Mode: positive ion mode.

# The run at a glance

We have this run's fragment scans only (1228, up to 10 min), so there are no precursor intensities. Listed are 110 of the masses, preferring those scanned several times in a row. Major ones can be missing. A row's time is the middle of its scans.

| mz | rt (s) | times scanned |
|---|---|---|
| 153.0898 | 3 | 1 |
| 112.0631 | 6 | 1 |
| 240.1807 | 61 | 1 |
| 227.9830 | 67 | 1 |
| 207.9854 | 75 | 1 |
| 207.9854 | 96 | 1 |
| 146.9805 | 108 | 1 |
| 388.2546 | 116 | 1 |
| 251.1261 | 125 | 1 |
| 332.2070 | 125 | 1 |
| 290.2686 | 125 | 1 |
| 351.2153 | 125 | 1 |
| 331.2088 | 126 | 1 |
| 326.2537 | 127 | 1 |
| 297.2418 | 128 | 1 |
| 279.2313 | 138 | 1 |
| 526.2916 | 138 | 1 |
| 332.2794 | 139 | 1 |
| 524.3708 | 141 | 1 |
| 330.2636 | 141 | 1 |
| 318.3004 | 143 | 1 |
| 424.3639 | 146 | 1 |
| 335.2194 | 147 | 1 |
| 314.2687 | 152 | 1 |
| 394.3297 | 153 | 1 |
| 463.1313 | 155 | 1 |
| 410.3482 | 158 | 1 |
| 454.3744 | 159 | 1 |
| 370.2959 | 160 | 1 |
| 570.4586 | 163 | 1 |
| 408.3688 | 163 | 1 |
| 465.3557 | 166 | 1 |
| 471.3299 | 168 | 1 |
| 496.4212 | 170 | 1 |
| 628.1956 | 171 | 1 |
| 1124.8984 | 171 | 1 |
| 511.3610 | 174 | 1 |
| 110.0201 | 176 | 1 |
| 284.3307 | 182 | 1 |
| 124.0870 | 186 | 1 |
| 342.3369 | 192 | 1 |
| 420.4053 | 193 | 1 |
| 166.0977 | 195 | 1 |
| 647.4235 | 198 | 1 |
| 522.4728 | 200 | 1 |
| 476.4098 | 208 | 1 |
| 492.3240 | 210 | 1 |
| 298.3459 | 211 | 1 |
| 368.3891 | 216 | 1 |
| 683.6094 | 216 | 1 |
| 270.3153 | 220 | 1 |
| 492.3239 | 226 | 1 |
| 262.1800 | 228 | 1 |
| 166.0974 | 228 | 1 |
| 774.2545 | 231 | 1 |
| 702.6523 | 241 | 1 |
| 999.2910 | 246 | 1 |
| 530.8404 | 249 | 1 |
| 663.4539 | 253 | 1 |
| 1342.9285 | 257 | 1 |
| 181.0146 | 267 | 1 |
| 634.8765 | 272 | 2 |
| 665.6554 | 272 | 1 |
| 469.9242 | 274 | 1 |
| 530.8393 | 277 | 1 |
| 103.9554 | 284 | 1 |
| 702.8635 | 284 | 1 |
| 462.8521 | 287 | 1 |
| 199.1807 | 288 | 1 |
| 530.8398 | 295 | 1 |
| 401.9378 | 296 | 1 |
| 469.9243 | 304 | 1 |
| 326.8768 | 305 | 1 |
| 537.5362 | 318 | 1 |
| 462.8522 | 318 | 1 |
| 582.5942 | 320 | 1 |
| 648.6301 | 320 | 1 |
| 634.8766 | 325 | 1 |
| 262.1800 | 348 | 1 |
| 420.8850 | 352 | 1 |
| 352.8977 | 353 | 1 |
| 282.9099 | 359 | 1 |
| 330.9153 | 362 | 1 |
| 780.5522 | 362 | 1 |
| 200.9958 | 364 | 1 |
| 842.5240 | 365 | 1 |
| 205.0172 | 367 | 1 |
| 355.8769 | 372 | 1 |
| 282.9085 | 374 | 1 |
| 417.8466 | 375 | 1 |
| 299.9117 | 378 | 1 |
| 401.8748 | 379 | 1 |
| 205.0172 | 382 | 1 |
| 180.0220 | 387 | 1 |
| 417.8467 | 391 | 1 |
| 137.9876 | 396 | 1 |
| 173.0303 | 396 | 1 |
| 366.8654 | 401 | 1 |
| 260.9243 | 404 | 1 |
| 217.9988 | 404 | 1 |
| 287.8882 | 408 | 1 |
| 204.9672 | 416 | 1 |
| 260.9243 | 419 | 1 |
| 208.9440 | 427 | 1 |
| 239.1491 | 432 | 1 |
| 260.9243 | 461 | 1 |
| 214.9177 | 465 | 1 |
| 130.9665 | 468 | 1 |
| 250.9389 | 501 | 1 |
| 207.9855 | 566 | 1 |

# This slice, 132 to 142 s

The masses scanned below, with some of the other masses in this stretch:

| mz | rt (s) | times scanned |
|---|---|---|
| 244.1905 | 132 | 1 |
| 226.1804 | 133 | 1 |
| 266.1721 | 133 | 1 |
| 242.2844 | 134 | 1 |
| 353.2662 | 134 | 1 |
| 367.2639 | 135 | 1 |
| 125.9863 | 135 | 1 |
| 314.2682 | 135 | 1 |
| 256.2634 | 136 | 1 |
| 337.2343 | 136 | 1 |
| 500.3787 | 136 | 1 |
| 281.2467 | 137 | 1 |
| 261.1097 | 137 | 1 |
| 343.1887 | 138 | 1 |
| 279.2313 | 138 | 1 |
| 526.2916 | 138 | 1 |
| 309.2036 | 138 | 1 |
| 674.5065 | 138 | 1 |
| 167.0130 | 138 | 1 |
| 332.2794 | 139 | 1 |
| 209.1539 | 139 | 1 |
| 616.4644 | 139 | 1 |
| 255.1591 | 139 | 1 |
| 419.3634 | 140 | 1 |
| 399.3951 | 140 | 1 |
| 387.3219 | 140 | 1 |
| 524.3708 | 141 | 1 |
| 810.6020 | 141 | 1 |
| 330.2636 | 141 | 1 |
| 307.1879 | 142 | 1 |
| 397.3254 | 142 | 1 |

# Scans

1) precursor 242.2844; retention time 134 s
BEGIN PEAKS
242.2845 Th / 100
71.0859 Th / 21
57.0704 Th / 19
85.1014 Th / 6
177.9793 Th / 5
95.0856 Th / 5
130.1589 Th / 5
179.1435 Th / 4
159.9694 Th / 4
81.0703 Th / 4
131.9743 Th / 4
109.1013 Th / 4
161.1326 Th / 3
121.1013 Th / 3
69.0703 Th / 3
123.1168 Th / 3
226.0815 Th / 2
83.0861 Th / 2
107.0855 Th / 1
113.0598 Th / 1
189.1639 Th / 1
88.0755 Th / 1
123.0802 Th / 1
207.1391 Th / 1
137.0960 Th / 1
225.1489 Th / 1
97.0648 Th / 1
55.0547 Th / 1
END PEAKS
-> Ion formula C16H36N+; adduct and structure open. Confidence 1.00.

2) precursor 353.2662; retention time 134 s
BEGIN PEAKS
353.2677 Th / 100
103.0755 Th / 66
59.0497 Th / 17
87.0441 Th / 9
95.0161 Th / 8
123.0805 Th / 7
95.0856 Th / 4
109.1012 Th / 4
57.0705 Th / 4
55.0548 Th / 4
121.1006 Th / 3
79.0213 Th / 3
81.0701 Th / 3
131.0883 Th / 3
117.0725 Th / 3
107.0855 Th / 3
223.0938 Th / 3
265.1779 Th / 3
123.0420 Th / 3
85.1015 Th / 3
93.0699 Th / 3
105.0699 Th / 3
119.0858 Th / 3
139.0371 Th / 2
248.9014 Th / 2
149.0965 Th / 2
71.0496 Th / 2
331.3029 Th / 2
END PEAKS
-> Unassigned.

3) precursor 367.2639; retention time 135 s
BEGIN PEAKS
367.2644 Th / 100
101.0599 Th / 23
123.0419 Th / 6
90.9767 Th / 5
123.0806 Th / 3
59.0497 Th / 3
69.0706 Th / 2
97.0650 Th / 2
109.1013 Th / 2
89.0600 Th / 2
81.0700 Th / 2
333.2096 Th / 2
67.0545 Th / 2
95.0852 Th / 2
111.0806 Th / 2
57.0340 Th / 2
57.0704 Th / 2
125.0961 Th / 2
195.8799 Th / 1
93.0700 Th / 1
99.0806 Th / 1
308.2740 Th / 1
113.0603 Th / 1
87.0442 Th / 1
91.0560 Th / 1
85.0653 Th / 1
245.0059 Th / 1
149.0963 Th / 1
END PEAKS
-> Formula candidates: C25H35O2+, score 0.40.

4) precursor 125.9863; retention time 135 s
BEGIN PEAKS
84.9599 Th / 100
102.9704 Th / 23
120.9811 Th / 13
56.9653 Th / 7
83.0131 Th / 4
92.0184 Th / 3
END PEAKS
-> Probably not a sample metabolite as such: calcium adduct ion, CaC3H4NO2+. Confidence 0.65.

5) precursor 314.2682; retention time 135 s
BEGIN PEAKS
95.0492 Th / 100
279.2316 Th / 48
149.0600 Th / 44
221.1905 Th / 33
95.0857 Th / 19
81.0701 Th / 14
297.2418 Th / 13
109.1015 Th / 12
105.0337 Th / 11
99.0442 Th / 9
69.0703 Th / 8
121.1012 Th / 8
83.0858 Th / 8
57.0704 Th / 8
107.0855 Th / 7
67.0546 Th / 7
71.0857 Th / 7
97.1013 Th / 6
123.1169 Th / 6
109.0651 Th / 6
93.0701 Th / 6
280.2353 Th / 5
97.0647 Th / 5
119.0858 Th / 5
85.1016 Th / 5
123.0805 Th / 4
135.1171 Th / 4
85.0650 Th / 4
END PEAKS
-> Ion formula C18H36NO3+; adduct and structure open. Confidence 1.00.

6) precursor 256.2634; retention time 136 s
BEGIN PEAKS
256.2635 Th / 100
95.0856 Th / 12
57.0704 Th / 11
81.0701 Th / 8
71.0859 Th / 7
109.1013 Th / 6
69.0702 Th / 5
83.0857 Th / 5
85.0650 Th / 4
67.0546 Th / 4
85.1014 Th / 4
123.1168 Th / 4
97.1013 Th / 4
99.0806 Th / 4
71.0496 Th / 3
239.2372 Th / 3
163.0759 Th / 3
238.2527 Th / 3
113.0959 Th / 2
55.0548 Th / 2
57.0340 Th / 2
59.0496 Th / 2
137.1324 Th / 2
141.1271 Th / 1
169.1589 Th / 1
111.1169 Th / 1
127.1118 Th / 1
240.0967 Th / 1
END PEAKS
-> Ion C16H34NO+, likely [M+H]+ of C16H33NO; structure open. Confidence 0.94.
Candidates for C16H33NO [M+H]+, with the chance of each:
- 1-aminohexadecan-6-one, CCCCCCCCCCC(=O)CCCCCN: 0.07
- 1-aminohexadecan-4-one, CCCCCCCCCCCCC(=O)CCCN: 0.04
- not listed: 0.89

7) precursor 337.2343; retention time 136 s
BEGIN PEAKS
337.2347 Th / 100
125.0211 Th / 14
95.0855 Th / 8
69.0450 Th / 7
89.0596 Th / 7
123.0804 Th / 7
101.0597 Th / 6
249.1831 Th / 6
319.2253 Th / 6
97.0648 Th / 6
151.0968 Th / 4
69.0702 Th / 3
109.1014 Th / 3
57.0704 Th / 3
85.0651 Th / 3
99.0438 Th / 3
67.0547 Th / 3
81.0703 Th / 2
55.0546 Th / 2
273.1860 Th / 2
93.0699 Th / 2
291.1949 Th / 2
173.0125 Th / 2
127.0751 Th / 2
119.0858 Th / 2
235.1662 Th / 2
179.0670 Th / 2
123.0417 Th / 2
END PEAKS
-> Precursor loses H2O to 319.2253.

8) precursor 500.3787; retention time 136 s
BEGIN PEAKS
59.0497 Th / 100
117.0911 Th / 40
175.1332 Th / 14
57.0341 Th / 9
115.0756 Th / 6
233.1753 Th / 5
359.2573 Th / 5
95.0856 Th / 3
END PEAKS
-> [M+NH4]+ of C24H50O9: PPG (8), CC(O)COC(C)COC(C)COC(C)COC(C)COC(C)COC(C)COC(C)CO, or an isomer much like it. Confidence 0.98.
Candidates for C24H50O9 [M+NH4]+, with the chance of each:
- PPG (8), CC(O)COC(C)COC(C)COC(C)COC(C)COC(C)COC(C)COC(C)CO: 0.36
- CC(O)COC(C)COC(C)COC(C)COCC(C)OCC(C)OCC(C)OCC(C)O: 0.06
- not listed: 0.58

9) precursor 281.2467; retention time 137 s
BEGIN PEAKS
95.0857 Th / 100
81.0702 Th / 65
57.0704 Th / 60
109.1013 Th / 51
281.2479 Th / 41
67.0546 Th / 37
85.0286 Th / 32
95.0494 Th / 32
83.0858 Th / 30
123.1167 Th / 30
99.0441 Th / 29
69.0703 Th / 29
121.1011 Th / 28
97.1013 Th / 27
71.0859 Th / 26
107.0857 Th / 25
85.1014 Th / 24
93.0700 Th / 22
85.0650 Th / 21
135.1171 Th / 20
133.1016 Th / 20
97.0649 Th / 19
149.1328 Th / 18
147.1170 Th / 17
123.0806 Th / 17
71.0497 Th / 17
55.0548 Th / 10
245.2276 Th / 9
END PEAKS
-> Ion formula C18H33O2+; adduct and structure open. Confidence 1.00.

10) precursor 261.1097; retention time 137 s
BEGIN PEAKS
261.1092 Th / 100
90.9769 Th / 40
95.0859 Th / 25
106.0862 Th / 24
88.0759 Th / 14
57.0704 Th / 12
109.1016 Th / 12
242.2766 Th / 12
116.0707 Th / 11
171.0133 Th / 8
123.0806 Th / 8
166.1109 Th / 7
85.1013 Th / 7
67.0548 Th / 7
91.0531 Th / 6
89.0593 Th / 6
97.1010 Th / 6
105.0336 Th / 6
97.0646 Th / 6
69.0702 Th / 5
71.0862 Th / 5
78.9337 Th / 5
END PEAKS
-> Ion formula probably C13H18NaO4+. This ion alone may not settle the call.

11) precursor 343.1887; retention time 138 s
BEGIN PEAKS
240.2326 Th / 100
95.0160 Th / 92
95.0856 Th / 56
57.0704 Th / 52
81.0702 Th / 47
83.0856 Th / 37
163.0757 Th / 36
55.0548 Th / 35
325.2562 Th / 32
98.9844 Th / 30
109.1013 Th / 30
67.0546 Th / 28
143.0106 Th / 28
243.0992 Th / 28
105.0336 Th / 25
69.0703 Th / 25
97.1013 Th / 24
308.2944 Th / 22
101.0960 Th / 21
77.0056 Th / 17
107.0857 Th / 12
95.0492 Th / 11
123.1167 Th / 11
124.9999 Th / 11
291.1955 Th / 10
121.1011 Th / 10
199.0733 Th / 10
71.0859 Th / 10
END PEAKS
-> Not annotated.

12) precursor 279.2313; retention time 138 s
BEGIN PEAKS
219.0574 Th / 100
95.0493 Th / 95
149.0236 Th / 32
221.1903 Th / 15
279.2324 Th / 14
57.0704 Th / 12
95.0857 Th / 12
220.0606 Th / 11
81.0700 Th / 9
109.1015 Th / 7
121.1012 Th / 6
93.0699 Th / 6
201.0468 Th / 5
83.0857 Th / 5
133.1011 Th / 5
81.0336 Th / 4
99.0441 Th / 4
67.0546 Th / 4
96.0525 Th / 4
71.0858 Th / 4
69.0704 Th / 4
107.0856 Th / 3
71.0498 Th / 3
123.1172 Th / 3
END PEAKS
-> Ion formula C18H31O2+; adduct and structure open.

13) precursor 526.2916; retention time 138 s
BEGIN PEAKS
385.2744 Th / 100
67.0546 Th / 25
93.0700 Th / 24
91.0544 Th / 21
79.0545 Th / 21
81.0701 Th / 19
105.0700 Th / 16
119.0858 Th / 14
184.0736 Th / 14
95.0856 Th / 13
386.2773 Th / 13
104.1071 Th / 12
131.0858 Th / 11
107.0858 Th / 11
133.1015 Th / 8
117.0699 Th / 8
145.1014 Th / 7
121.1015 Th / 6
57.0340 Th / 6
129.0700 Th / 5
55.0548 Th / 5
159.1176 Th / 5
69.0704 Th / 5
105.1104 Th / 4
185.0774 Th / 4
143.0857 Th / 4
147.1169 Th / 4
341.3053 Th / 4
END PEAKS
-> Ion formula C27H45NO7P+; adduct and structure open. Confidence 1.00. Likely class: Glycerophospholipids.

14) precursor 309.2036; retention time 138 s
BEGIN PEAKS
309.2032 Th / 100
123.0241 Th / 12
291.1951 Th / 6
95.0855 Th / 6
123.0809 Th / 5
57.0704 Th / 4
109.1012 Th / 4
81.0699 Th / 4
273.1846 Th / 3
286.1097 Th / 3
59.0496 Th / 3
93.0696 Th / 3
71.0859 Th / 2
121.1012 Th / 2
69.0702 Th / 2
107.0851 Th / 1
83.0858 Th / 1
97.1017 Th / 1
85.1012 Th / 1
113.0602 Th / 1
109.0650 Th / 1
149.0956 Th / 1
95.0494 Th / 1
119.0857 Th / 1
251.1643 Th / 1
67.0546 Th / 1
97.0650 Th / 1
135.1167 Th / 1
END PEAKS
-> Ion formula probably C16H30NaO4+. Confidence 0.59.

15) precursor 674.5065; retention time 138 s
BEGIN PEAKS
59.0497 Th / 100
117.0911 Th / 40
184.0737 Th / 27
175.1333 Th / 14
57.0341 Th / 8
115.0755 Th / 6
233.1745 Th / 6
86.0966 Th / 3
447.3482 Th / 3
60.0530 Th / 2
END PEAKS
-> Likely PPG (11), CC(O)COC(C)COC(C)COC(C)COC(C)COC(C)COC(C)COC(C)COC(C)COC(C)COC(C)CO (C33H68O12, [M+NH4]+). Confidence 0.79.
Candidates for C33H68O12 [M+NH4]+, with the chance of each:
- PPG (11), CC(O)COC(C)COC(C)COC(C)COC(C)COC(C)COC(C)COC(C)COC(C)COC(C)COC(C)CO: 0.79
- not listed: 0.21

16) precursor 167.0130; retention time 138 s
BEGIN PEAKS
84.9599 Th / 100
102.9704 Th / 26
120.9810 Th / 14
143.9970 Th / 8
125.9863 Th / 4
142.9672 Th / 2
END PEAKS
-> Reads as inorganic or metal-containing ion. Confidence 0.80.

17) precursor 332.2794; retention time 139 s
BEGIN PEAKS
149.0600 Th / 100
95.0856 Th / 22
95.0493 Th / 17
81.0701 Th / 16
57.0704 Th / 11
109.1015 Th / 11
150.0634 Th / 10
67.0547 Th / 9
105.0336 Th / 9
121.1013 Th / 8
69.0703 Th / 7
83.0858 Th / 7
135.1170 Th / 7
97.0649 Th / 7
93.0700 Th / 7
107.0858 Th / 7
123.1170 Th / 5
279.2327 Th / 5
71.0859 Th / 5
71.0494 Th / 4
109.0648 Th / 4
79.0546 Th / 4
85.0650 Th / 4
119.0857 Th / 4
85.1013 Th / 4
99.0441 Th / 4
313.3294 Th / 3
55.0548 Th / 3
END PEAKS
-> Ion C18H38NO4+, likely [M+NH4]+ of C18H34O4; structure open.

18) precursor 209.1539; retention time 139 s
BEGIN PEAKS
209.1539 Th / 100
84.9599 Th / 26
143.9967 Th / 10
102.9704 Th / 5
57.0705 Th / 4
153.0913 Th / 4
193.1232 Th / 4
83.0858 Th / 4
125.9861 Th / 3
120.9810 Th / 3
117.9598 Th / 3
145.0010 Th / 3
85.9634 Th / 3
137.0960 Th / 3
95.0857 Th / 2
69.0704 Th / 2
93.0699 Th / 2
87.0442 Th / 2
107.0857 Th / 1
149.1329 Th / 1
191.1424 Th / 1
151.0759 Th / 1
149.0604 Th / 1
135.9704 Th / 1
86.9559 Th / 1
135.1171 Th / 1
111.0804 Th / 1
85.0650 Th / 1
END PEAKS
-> Ion C13H21O2+, likely [M+H]+ of C13H20O2; structure open.

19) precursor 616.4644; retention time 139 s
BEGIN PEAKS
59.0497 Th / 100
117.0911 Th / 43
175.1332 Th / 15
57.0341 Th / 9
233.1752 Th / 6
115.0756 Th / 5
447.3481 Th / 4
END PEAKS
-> [M+NH4]+ of C30H62O11: PPG (10), CC(O)COC(C)COC(C)COC(C)COC(C)COC(C)COC(C)COC(C)COC(C)COC(C)CO, or an isomer much like it. Confidence 0.99.
Candidates for C30H62O11 [M+NH4]+, with the chance of each:
- PPG (10), CC(O)COC(C)COC(C)COC(C)COC(C)COC(C)COC(C)COC(C)COC(C)COC(C)CO: 0.41
- CC(O)COC(C)COC(C)COC(C)COC(C)COCC(C)OCC(C)OCC(C)OCC(C)OCC(C)O: 0.06
- not listed: 0.53

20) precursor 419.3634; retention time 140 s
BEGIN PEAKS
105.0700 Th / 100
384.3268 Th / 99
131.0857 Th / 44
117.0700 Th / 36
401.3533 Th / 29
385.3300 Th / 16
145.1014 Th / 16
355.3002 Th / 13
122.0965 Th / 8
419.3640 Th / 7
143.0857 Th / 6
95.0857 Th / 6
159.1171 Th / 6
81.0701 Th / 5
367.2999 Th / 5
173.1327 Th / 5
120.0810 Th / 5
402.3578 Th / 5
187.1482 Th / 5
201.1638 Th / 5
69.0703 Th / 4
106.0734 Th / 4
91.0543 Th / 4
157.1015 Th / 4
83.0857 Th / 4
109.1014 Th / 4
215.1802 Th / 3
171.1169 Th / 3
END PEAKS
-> Ion C26H47N2O2+, likely [M+H]+ of C26H46N2O2; structure open. Confidence 0.85.

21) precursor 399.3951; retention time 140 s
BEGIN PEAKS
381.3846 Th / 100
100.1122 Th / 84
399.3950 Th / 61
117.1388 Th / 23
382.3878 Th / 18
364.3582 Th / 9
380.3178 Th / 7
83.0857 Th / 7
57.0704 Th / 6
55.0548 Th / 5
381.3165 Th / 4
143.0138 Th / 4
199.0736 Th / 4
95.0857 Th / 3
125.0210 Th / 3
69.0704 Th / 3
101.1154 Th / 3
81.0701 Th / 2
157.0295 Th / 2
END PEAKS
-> Ion formula C24H51N2O2+; adduct and structure open. Confidence 1.00.

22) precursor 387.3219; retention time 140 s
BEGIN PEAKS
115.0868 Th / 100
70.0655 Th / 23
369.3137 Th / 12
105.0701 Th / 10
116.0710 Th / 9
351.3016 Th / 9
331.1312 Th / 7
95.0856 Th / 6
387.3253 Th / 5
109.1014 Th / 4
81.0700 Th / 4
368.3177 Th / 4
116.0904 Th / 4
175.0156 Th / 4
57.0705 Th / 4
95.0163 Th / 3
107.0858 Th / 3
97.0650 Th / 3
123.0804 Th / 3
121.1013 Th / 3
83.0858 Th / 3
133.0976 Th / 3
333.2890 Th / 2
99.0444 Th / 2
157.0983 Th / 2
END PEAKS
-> [M+H]+ of C21H42N2O4; a weak lead is 3-hydroxyhexadecanoyl ornithine, CCCCCCCCCCCCCC(O)CC(=O)NC(CCCN)C(=O)O or something close to it. Confidence 0.69.
Candidates for C21H42N2O4 [M+H]+, with the chance of each:
- 3-hydroxyhexadecanoyl ornithine, CCCCCCCCCCCCCC(O)CC(=O)NC(CCCN)C(=O)O: 0.27
- not listed: 0.73

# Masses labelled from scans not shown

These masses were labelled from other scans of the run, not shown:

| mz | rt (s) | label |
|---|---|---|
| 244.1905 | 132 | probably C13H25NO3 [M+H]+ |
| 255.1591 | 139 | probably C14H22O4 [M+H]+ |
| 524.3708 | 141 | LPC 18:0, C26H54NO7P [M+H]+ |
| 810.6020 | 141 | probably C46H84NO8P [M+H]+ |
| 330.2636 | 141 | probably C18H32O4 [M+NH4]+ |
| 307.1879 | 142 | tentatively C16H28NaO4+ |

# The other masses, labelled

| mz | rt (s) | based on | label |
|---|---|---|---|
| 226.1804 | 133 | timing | probably [M+H-H2O]+ of the molecule that gives 244.1905 (C13H25NO3) |
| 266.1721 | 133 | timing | probably [M+Na]+ of the molecule that gives 244.1905 (C13H25NO3) |
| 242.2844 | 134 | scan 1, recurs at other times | C16H36N+ (perhaps background, or a peak's tail) |
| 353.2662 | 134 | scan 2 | unknown |
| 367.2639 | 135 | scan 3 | unknown |
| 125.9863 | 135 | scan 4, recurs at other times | probably a calcium adduct ion (perhaps background, or a peak's tail) |
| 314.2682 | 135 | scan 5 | C18H36NO3+ |
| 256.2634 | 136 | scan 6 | probably C16H33NO [M+H]+ |
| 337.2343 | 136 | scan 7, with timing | probably [M+Na]+ of the molecule that gives 332.2794 (C18H34O4) |
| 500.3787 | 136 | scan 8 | PPG (8) or an isomer, C24H50O9 [M+NH4]+, usually a lab contaminant |
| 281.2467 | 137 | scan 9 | C18H33O2+ |
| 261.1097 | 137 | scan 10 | tentatively C13H18NaO4+ |
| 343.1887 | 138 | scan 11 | unknown |
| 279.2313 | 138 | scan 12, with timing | probably [M+H-2H2O]+ of the molecule that gives 332.2794 (C18H34O4) |
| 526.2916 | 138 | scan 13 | C27H45NO7P+ |
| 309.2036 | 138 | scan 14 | tentatively C16H30NaO4+ |
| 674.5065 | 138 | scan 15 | likely PPG (11), C33H68O12 [M+NH4]+, usually a lab contaminant |
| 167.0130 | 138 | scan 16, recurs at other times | probably an inorganic or metal-containing ion (perhaps background, or a peak's tail) |
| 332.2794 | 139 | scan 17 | probably C18H34O4 [M+NH4]+ |
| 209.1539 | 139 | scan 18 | probably C13H20O2 [M+H]+ |
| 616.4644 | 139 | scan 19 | PPG (10) or an isomer, C30H62O11 [M+NH4]+, usually a lab contaminant |
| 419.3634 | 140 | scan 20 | probably C26H46N2O2 [M+H]+ |
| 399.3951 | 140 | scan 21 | C24H51N2O2+ |
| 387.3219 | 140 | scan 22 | tentatively 3-hydroxyhexadecanoyl ornithine or an isomer, C21H42N2O4 [M+H]+ |
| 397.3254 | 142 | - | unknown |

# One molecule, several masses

- At 132 s, 3 masses probably come from one molecule, C13H25NO3: 244.1905 [M+H]+, 266.1721 [M+Na]+ and 226.1804 [M+H-H2O]+.
- At 139 s, 3 masses probably come from one molecule, C18H34O4: 332.2794 [M+NH4]+, 337.2343 [M+Na]+ and 279.2313 [M+H-2H2O]+.